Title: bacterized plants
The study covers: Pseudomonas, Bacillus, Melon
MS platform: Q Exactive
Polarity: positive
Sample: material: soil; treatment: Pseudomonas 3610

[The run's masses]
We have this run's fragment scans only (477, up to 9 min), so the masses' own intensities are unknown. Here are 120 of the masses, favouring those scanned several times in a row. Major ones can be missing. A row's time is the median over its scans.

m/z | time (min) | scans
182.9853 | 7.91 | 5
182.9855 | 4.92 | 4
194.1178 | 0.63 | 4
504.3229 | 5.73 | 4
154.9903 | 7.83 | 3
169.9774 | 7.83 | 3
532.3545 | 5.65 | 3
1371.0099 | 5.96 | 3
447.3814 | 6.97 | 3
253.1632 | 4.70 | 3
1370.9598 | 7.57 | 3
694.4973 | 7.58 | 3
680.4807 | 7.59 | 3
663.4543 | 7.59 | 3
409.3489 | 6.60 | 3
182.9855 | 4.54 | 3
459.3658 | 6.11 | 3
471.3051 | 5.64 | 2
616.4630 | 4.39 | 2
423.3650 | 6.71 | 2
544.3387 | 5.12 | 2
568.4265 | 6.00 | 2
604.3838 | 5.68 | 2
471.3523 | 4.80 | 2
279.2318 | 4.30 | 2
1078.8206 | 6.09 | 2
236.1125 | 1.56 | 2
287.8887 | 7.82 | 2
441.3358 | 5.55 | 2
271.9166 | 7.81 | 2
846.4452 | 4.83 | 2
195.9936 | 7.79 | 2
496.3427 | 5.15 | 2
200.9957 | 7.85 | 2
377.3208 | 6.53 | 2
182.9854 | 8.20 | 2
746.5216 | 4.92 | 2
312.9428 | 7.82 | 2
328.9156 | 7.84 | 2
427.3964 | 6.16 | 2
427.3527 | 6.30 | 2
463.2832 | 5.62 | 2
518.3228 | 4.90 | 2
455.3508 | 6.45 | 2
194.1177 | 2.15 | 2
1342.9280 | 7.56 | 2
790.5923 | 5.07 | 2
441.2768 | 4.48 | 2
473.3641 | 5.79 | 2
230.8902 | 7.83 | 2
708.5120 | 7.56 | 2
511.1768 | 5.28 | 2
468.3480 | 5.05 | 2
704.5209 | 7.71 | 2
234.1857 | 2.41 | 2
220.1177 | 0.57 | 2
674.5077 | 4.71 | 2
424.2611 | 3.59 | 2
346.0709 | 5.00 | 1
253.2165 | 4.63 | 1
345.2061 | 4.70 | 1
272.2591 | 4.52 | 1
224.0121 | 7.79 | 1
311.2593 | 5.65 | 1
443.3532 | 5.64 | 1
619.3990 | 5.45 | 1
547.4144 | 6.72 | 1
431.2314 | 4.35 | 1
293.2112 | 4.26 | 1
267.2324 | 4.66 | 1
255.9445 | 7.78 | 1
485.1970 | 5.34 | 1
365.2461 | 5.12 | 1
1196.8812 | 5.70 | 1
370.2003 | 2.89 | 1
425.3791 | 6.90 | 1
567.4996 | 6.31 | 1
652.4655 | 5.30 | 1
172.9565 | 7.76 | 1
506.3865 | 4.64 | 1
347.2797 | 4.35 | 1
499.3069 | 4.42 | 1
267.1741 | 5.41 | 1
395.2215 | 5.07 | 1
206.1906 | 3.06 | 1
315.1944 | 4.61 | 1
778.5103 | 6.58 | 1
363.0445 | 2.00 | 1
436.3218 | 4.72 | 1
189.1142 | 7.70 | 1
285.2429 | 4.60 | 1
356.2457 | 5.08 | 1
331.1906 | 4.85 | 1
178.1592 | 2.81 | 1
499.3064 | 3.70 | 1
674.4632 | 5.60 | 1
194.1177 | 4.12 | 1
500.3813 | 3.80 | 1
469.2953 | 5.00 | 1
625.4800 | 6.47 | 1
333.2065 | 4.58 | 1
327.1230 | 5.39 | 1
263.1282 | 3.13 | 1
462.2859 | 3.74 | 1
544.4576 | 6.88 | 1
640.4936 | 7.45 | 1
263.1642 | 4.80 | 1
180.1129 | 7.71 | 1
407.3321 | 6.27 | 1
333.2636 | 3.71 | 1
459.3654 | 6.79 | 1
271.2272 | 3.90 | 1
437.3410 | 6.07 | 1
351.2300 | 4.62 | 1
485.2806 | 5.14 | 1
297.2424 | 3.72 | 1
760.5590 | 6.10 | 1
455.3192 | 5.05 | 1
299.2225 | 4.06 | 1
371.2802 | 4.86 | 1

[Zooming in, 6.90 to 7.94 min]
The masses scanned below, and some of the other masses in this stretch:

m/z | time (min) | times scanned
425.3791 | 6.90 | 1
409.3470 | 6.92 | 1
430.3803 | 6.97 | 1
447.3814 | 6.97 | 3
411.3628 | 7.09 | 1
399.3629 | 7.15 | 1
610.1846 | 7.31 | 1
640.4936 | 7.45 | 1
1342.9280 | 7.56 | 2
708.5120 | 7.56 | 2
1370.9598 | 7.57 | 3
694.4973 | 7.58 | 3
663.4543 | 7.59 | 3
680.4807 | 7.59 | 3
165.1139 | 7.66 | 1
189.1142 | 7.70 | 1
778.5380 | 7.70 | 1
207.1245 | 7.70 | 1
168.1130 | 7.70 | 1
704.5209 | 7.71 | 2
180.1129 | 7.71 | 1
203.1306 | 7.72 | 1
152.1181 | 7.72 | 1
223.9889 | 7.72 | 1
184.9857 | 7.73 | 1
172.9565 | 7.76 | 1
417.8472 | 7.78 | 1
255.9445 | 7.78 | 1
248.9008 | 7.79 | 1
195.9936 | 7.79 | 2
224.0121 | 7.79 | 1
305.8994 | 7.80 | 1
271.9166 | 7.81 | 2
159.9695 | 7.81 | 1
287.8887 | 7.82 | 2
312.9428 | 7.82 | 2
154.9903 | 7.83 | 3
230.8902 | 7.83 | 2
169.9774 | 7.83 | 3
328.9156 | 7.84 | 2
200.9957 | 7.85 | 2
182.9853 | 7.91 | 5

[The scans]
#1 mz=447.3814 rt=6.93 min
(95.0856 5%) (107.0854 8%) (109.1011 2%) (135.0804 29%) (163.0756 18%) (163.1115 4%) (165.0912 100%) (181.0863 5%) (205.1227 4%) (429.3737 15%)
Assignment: Tentatively Tocopherylquinone, CC1=C(C)C(=O)C(CCC(C)(O)CCCC(C)CCCC(C)CCCC(C)C)=C(C)C1=O or a related isomer (C29H50O3, [M+H]+). Estimated probability 0.51. Class: Prenol lipids.
Fragment ions: m/z 95.0856 C7H11+; m/z 107.0854 C8H11+; m/z 135.0804 C9H11O+; m/z 163.0756 C10H11O2+; m/z 163.1115 C11H15O+; m/z 165.0912 C10H13O2+; m/z 181.0863 C10H13O3+; m/z 205.1227 C13H17O2+; m/z 429.3737 C29H49O2+ (loss of H2O)

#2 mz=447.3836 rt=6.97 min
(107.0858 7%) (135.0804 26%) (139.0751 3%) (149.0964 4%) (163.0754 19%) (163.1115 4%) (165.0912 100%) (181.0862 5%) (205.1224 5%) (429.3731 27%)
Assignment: The ion is C29H51O3+. Estimated probability 1.00. Class: Prenol lipids.
Fragment ions: m/z 107.0858 C8H11+; m/z 135.0804 C9H11O+; m/z 149.0964 C10H13O+; m/z 163.0754 C10H11O2+; m/z 165.0912 C10H13O2+; m/z 181.0862 C10H13O3+; m/z 205.1224 C13H17O2+; m/z 429.3731 C29H49O2+ (loss of H2O)

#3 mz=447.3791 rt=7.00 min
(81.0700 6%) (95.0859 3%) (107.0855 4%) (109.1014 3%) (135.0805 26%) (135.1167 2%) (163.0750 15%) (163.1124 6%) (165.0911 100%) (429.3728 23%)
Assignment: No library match. Candidate ion formulas, none certain: C24H51N2O5+, score 0.14. Fragments with one fitting formula: 163.1124 C11H15O+, 81.0700 C6H9+.

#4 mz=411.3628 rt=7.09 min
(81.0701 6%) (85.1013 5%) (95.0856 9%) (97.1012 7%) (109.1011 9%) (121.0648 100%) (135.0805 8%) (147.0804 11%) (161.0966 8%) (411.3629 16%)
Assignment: The ion is C29H47O+. Estimated probability 1.00.
Structure candidates for C29H46O [M+H]+, most likely first: stigmast-1,4-dien-3-one, CCC(CCC(C)C1CCC2C3CCC4=CC(=O)C=CC4(C)C3CCC12C)C(C)C, p=40%; 5DFB5B8A-B23B-476A-A16D-E3081D5A7195, CCC(CCC(C)C1CCC2C3CCC4=CC=CC(=O)C4(C)C3CCC12C)C(C)C, p=4%; something else, p=56%
Fragment ions: m/z 81.0701 C6H9+; m/z 85.1013 C6H13+; m/z 95.0856 C7H11+; m/z 97.1012 C7H13+; m/z 109.1011 C8H13+; m/z 121.0648 C8H9O+; m/z 135.0805 C9H11O+; m/z 147.0804 C10H11O+; m/z 161.0966 C11H13O+; m/z 411.3629 C29H47O+ (precursor)

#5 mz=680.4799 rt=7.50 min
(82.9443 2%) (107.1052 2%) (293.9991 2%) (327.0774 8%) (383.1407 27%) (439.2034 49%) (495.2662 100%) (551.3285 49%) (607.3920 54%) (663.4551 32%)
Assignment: [M+NH4]+ of C42H63O4P, probably Tris(2,4-di-tert-butylphenyl)phosphate, CC(C)(C)c1ccc(OP(=O)(Oc2ccc(C(C)(C)C)cc2C(C)(C)C)Oc2ccc(C(C)(C)C)cc2C(C)(C)C)c(C(C)(C)C)c1. Estimated probability 0.84. Class: Organic phosphoric acids and derivatives.
Structure candidates for C42H63O4P [M+NH4]+, most likely first: Tris(2,4-di-tert-butylphenyl)phosphate, CC(C)(C)c1ccc(OP(=O)(Oc2ccc(C(C)(C)C)cc2C(C)(C)C)Oc2ccc(C(C)(C)C)cc2C(C)(C)C)c(C(C)(C)C)c1, p=84%; something else, p=16%
Fragment ions: m/z 327.0774 C18H16O4P+; m/z 383.1407 C22H24O4P+; m/z 439.2034 C26H32O4P+; m/z 495.2662 C30H40O4P+; m/z 551.3285 C34H48O4P+; m/z 607.3920 C38H56O4P+ (loss of C4H11N); m/z 663.4551 C42H64O4P+ (loss of NH3)

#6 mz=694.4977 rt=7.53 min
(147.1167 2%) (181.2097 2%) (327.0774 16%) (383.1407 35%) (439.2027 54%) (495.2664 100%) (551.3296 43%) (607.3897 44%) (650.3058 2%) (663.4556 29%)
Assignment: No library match. Candidate ion formulas, none certain: C43H69NO4P+, score 0.09. Neutral losses: CH5N to 663.4556.

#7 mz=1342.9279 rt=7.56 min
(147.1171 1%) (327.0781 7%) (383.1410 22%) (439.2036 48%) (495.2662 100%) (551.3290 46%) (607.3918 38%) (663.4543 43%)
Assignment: Comes out with scan 5, and the two masses fit one molecule, C42H63O4P, as [M+NH4]+ there and [2M+NH4]+ here. Tentatively Tris(2,4-di-tert-butylphenyl)phosphate, CC(C)(C)c1ccc(OP(=O)(Oc2ccc(C(C)(C)C)cc2C(C)(C)C)Oc2ccc(C(C)(C)C)cc2C(C)(C)C)c(C(C)(C)C)c1 (C42H63O4P, [2M+NH4]+). This ion alone may not settle the call. Estimated probability 0.63.

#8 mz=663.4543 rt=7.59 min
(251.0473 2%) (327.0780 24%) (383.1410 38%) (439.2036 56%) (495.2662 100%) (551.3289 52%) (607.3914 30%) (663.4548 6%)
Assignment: Elutes with scan 5, and the two masses fit one molecule, C42H63O4P, as [M+NH4]+ there and [M+H]+ here. Level 2: Tris(2,4-di-tert-butylphenyl)phosphate | C42H63O4P | [M+H]+ | CC(C)(C)c1ccc(OP(=O)(Oc2ccc(C(C)(C)C)cc2C(C)(C)C)Oc2ccc(C(C)(C)C)cc2C(C)(C)C)c(C(C)(C)C)c1 Regioisomers cannot be ruled out by MS2. Compound class: Organic phosphoric acids and derivatives.
Fragment ions: m/z 383.1410 C22H24O4P+; m/z 439.2036 C26H32O4P+; m/z 495.2662 C30H40O4P+; m/z 551.3289 C34H48O4P+; m/z 607.3914 C38H56O4P+ (loss of C4H8); m/z 663.4548 C42H64O4P+ (precursor)

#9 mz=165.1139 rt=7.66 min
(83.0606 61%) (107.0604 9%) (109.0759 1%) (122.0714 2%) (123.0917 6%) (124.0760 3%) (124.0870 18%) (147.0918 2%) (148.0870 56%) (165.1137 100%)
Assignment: The ion is C8H13N4+. Estimated probability 1.00.
Fragment ions: m/z 83.0606 C4H7N2+ (loss of C4H6N2); m/z 107.0604 C6H7N2+ (loss of C2H6N2); m/z 123.0917 C7H11N2+ (loss of CH2N2); m/z 124.0870 C6H10N3+ (loss of C2H3N); m/z 148.0870 C8H10N3+ (loss of NH3); m/z 165.1137 C8H13N4+ (precursor)

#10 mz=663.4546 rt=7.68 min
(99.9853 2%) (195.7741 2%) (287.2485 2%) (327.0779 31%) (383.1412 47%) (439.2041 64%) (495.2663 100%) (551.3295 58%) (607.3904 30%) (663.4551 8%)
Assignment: Appears at about the same time as scan 5, and the two masses fit one molecule, C42H63O4P, as [M+NH4]+ there and [M+H]+ here. [M+H]+ of C42H63O4P, probably Tris(2,4-di-tert-butylphenyl)phosphate, CC(C)(C)c1ccc(OP(=O)(Oc2ccc(C(C)(C)C)cc2C(C)(C)C)Oc2ccc(C(C)(C)C)cc2C(C)(C)C)c(C(C)(C)C)c1. Estimated probability 0.77. Class: Organic phosphoric acids and derivatives.
Structure candidates for C42H63O4P [M+H]+, most likely first: Tris(2,4-di-tert-butylphenyl)phosphate, CC(C)(C)c1ccc(OP(=O)(Oc2ccc(C(C)(C)C)cc2C(C)(C)C)Oc2ccc(C(C)(C)C)cc2C(C)(C)C)c(C(C)(C)C)c1, p=77%; tris(3,5-ditert-butylphenyl) phosphate, CC(C)(C)c1cc(OP(=O)(Oc2cc(C(C)(C)C)cc(C(C)(C)C)c2)Oc2cc(C(C)(C)C)cc(C(C)(C)C)c2)cc(C(C)(C)C)c1, p=4%; something else, p=19%
Fragment ions: m/z 327.0779 C18H16O4P+; m/z 383.1412 C22H24O4P+; m/z 439.2041 C26H32O4P+; m/z 495.2663 C30H40O4P+; m/z 551.3295 C34H48O4P+; m/z 607.3904 C38H56O4P+ (loss of C4H8); m/z 663.4551 C42H64O4P+ (precursor)

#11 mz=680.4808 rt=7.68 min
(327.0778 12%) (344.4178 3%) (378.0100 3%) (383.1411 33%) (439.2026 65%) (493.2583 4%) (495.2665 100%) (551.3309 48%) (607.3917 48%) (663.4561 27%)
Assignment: [M+NH4]+ of C42H63O4P, probably Tris(2,4-di-tert-butylphenyl)phosphate, CC(C)(C)c1ccc(OP(=O)(Oc2ccc(C(C)(C)C)cc2C(C)(C)C)Oc2ccc(C(C)(C)C)cc2C(C)(C)C)c(C(C)(C)C)c1. Estimated probability 0.84. Class: Organic phosphoric acids and derivatives.
Structure candidates for C42H63O4P [M+NH4]+, most likely first: Tris(2,4-di-tert-butylphenyl)phosphate, CC(C)(C)c1ccc(OP(=O)(Oc2ccc(C(C)(C)C)cc2C(C)(C)C)Oc2ccc(C(C)(C)C)cc2C(C)(C)C)c(C(C)(C)C)c1, p=84%; something else, p=16%
Fragment ions: m/z 327.0778 C18H16O4P+; m/z 383.1411 C22H24O4P+; m/z 439.2026 C26H32O4P+; m/z 495.2665 C30H40O4P+; m/z 551.3309 C34H48O4P+; m/z 607.3917 C38H56O4P+ (loss of C4H11N); m/z 663.4561 C42H64O4P+ (loss of NH3)

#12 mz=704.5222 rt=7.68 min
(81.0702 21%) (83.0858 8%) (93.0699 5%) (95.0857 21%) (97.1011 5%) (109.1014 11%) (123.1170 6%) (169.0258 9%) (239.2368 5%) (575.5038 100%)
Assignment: The ion is C38H75NO8P+. Estimated probability 1.00. Class: Glycerophospholipids.
Fragment ions: m/z 81.0702 C6H9+; m/z 83.0858 C6H11+; m/z 93.0699 C7H9+; m/z 95.0857 C7H11+; m/z 97.1011 C7H13+; m/z 109.1014 C8H13+; m/z 123.1170 C9H15+; m/z 169.0258 C4H10O5P+; m/z 239.2368 C16H31O+; m/z 575.5038 C37H67O4+

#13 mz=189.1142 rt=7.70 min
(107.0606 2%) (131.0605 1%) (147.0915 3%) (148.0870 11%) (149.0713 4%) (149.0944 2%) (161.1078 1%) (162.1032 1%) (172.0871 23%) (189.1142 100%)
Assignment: The ion is C10H13N4+. Estimated probability 1.00.
Fragment ions: m/z 107.0606 C6H7N2+ (loss of C4H6N2); m/z 131.0605 C8H7N2+ (loss of C2H6N2); m/z 147.0915 C9H11N2+ (loss of CH2N2); m/z 148.0870 C8H10N3+ (loss of C2H3N); m/z 162.1032 C9H12N3+ (loss of HCN); m/z 172.0871 C10H10N3+ (loss of NH3); m/z 189.1142 C10H13N4+ (precursor)

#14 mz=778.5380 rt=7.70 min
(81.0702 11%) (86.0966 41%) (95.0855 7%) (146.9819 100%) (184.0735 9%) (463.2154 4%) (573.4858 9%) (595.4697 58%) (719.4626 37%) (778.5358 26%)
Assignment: Likely formula C42H78NO8P ([M+Na]+, ion C42H78NNaO8P+). Estimated probability 0.95. Class: Glycerophospholipids.
Fragment ions: m/z 81.0702 C6H9+; m/z 86.0966 C5H12N+; m/z 95.0855 C7H11+; m/z 146.9819 C2H5NaO4P+; m/z 719.4626 C39H69NaO8P+ (loss of C3H9N); m/z 778.5358 C42H78NNaO8P+ (precursor)

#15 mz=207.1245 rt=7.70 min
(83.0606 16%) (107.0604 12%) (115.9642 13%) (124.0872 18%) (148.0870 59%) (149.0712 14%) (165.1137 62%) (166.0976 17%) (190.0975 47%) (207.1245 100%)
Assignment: The ion is C10H15N4O+. Estimated probability 1.00.
Fragment ions: m/z 83.0606 C4H7N2+; m/z 107.0604 C6H7N2+; m/z 124.0872 C6H10N3+ (loss of C4H5NO); m/z 148.0870 C8H10N3+ (loss of C2H5NO); m/z 149.0712 C8H9N2O+ (loss of C2H6N2); m/z 165.1137 C8H13N4+ (loss of C2H2O); m/z 166.0976 C8H12N3O+ (loss of C2H3N); m/z 190.0975 C10H12N3O+ (loss of NH3); m/z 207.1245 C10H15N4O+ (precursor)

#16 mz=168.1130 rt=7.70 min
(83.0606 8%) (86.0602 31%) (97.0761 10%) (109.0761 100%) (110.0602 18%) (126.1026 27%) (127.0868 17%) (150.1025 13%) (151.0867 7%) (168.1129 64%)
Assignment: Likely formula C8H13N3O ([M+H]+, ion C8H14N3O+). Estimated probability 0.73.
Fragment ions: m/z 83.0606 C4H7N2+ (loss of C4H7NO); m/z 86.0602 C4H8NO+ (loss of C4H6N2); m/z 97.0761 C5H9N2+ (loss of C3H5NO); m/z 109.0761 C6H9N2+ (loss of C2H5NO); m/z 110.0602 C6H8NO+ (loss of C2H6N2); m/z 126.1026 C6H12N3+ (loss of C2H2O); m/z 127.0868 C6H11N2O+ (loss of C2H3N); m/z 150.1025 C8H12N3+ (loss of H2O); m/z 151.0867 C8H11N2O+ (loss of NH3); m/z 168.1129 C8H14N3O+ (precursor)

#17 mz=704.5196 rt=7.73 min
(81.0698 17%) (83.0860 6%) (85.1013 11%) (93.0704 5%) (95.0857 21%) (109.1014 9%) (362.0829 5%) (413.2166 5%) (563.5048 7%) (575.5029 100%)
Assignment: Tentatively CCCCCC=CCC=CCCCCCCCC(=O)OC(COC(=O)CCCCCCCCCCCCCCC)COP(=O)(O)OC or a related isomer (C38H71O8P, [M+NH4]+). Estimated probability 0.53. Class: Glycerophospholipids.
Fragment ions: m/z 81.0698 C6H9+; m/z 83.0860 C6H11+; m/z 85.1013 C6H13+; m/z 93.0704 C7H9+; m/z 95.0857 C7H11+; m/z 109.1014 C8H13+; m/z 563.5048 C36H67O4+; m/z 575.5029 C37H67O4+

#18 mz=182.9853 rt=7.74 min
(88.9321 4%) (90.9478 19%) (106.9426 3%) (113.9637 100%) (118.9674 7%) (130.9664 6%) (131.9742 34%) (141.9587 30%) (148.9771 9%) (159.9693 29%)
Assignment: Likely inorganic or metal-containing ion. Estimated probability 0.80.

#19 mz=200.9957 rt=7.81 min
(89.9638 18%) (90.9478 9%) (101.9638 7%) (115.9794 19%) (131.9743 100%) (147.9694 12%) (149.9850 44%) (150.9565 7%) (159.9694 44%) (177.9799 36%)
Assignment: Likely inorganic or metal-containing ion. Estimated probability 0.80.

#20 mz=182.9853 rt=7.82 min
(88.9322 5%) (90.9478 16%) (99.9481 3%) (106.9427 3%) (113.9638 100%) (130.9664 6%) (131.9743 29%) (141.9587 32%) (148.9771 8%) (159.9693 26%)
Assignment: Likely inorganic or metal-containing ion. Estimated probability 0.80.

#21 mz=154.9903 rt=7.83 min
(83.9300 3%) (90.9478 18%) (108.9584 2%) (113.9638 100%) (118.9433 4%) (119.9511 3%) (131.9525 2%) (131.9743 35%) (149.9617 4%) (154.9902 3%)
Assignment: Likely inorganic or metal-containing ion. Estimated probability 0.80.

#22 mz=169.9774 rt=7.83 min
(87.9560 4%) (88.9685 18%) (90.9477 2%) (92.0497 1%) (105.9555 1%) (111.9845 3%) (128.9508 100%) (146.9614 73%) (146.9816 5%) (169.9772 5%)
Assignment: Likely inorganic or metal-containing ion. Estimated probability 0.80.

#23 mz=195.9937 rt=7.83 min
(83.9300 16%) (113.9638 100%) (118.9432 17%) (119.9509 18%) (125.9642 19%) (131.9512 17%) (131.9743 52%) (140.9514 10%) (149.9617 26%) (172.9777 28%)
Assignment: Likely inorganic or metal-containing ion. Estimated probability 0.80.

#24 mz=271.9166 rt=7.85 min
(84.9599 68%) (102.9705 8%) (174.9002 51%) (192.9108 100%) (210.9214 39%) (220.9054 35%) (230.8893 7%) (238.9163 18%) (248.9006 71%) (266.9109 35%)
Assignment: Likely inorganic or metal-containing ion. Estimated probability 0.80.

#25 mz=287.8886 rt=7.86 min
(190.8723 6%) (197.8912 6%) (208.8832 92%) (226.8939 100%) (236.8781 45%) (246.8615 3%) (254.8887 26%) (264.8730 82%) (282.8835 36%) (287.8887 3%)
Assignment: Likely inorganic or metal-containing ion. Estimated probability 0.80.

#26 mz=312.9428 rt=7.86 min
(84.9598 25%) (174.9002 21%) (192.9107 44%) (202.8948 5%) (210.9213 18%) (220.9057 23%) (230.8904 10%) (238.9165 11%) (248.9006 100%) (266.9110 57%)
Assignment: Likely inorganic or metal-containing ion. Estimated probability 0.80.

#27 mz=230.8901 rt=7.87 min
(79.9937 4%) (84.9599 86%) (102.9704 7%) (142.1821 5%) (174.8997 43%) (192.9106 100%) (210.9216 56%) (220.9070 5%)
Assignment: Likely inorganic or metal-containing ion. Estimated probability 0.80.

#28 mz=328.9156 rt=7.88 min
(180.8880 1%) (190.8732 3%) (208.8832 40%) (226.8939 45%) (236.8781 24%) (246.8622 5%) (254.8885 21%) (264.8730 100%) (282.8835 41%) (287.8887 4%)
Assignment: Likely inorganic or metal-containing ion. Estimated probability 0.80.

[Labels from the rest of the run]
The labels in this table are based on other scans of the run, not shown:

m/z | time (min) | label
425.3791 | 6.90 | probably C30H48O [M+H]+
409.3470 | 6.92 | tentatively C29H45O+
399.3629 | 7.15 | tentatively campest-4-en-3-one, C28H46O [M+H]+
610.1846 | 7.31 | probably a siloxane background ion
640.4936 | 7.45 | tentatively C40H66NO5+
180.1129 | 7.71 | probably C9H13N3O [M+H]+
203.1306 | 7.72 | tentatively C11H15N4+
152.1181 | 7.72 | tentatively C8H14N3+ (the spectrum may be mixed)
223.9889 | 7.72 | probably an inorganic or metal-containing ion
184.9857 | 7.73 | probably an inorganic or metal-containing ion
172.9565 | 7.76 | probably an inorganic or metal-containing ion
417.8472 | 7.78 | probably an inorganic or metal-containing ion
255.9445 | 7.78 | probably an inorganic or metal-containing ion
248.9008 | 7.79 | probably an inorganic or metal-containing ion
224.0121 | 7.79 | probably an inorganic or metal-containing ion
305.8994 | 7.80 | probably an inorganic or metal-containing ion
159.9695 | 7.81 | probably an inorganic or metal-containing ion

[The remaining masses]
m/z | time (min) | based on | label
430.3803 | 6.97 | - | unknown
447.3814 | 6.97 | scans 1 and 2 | tentatively Tocopherylquinone or an isomer, C29H50O3 [M+H]+
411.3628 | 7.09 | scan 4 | C29H47O+
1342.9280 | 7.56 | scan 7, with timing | probably [2M+NH4]+ of the molecule that gives 663.4543 (putatively Tris(2,4-di-tert-butylphenyl)phosphate), usually a lab contaminant
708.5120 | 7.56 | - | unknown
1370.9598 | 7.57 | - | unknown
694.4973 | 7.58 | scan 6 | unknown
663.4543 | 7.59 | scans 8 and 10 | putatively Tris(2,4-di-tert-butylphenyl)phosphate, C42H63O4P [M+H]+, usually a lab contaminant
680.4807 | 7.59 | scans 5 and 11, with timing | probably [M+NH4]+ of the molecule that gives 663.4543 (putatively Tris(2,4-di-tert-butylphenyl)phosphate), usually a lab contaminant
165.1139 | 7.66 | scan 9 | C8H13N4+
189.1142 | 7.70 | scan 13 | C10H13N4+
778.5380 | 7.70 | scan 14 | probably C42H78NO8P [M+Na]+
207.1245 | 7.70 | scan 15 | C10H15N4O+
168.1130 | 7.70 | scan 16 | probably C8H13N3O [M+H]+
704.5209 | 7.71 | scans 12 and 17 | tentatively CCCCCC=CCC=CCCCCCCCC(=O)OC(COC(=O)CCCCCCCCCCCCCCC)COP(=O)(O)OC or an isomer, C38H71O8P [M+NH4]+
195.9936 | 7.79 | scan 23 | probably an inorganic or metal-containing ion
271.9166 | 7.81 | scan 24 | probably an inorganic or metal-containing ion
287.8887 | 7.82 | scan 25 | probably an inorganic or metal-containing ion
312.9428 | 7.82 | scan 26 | probably an inorganic or metal-containing ion
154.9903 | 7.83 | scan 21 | probably an inorganic or metal-containing ion
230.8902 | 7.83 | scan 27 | probably an inorganic or metal-containing ion
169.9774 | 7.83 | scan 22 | probably an inorganic or metal-containing ion
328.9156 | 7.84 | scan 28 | probably an inorganic or metal-containing ion
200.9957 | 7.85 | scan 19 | probably an inorganic or metal-containing ion
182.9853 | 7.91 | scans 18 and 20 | probably an inorganic or metal-containing ion

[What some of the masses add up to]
- At 7.59 min, 3 masses probably come from one molecule, putatively Tris(2,4-di-tert-butylphenyl)phosphate (C42H63O4P), usually a lab contaminant: 663.4543 [M+H]+, 680.4807 [M+NH4]+ and 1342.9280 [2M+NH4]+.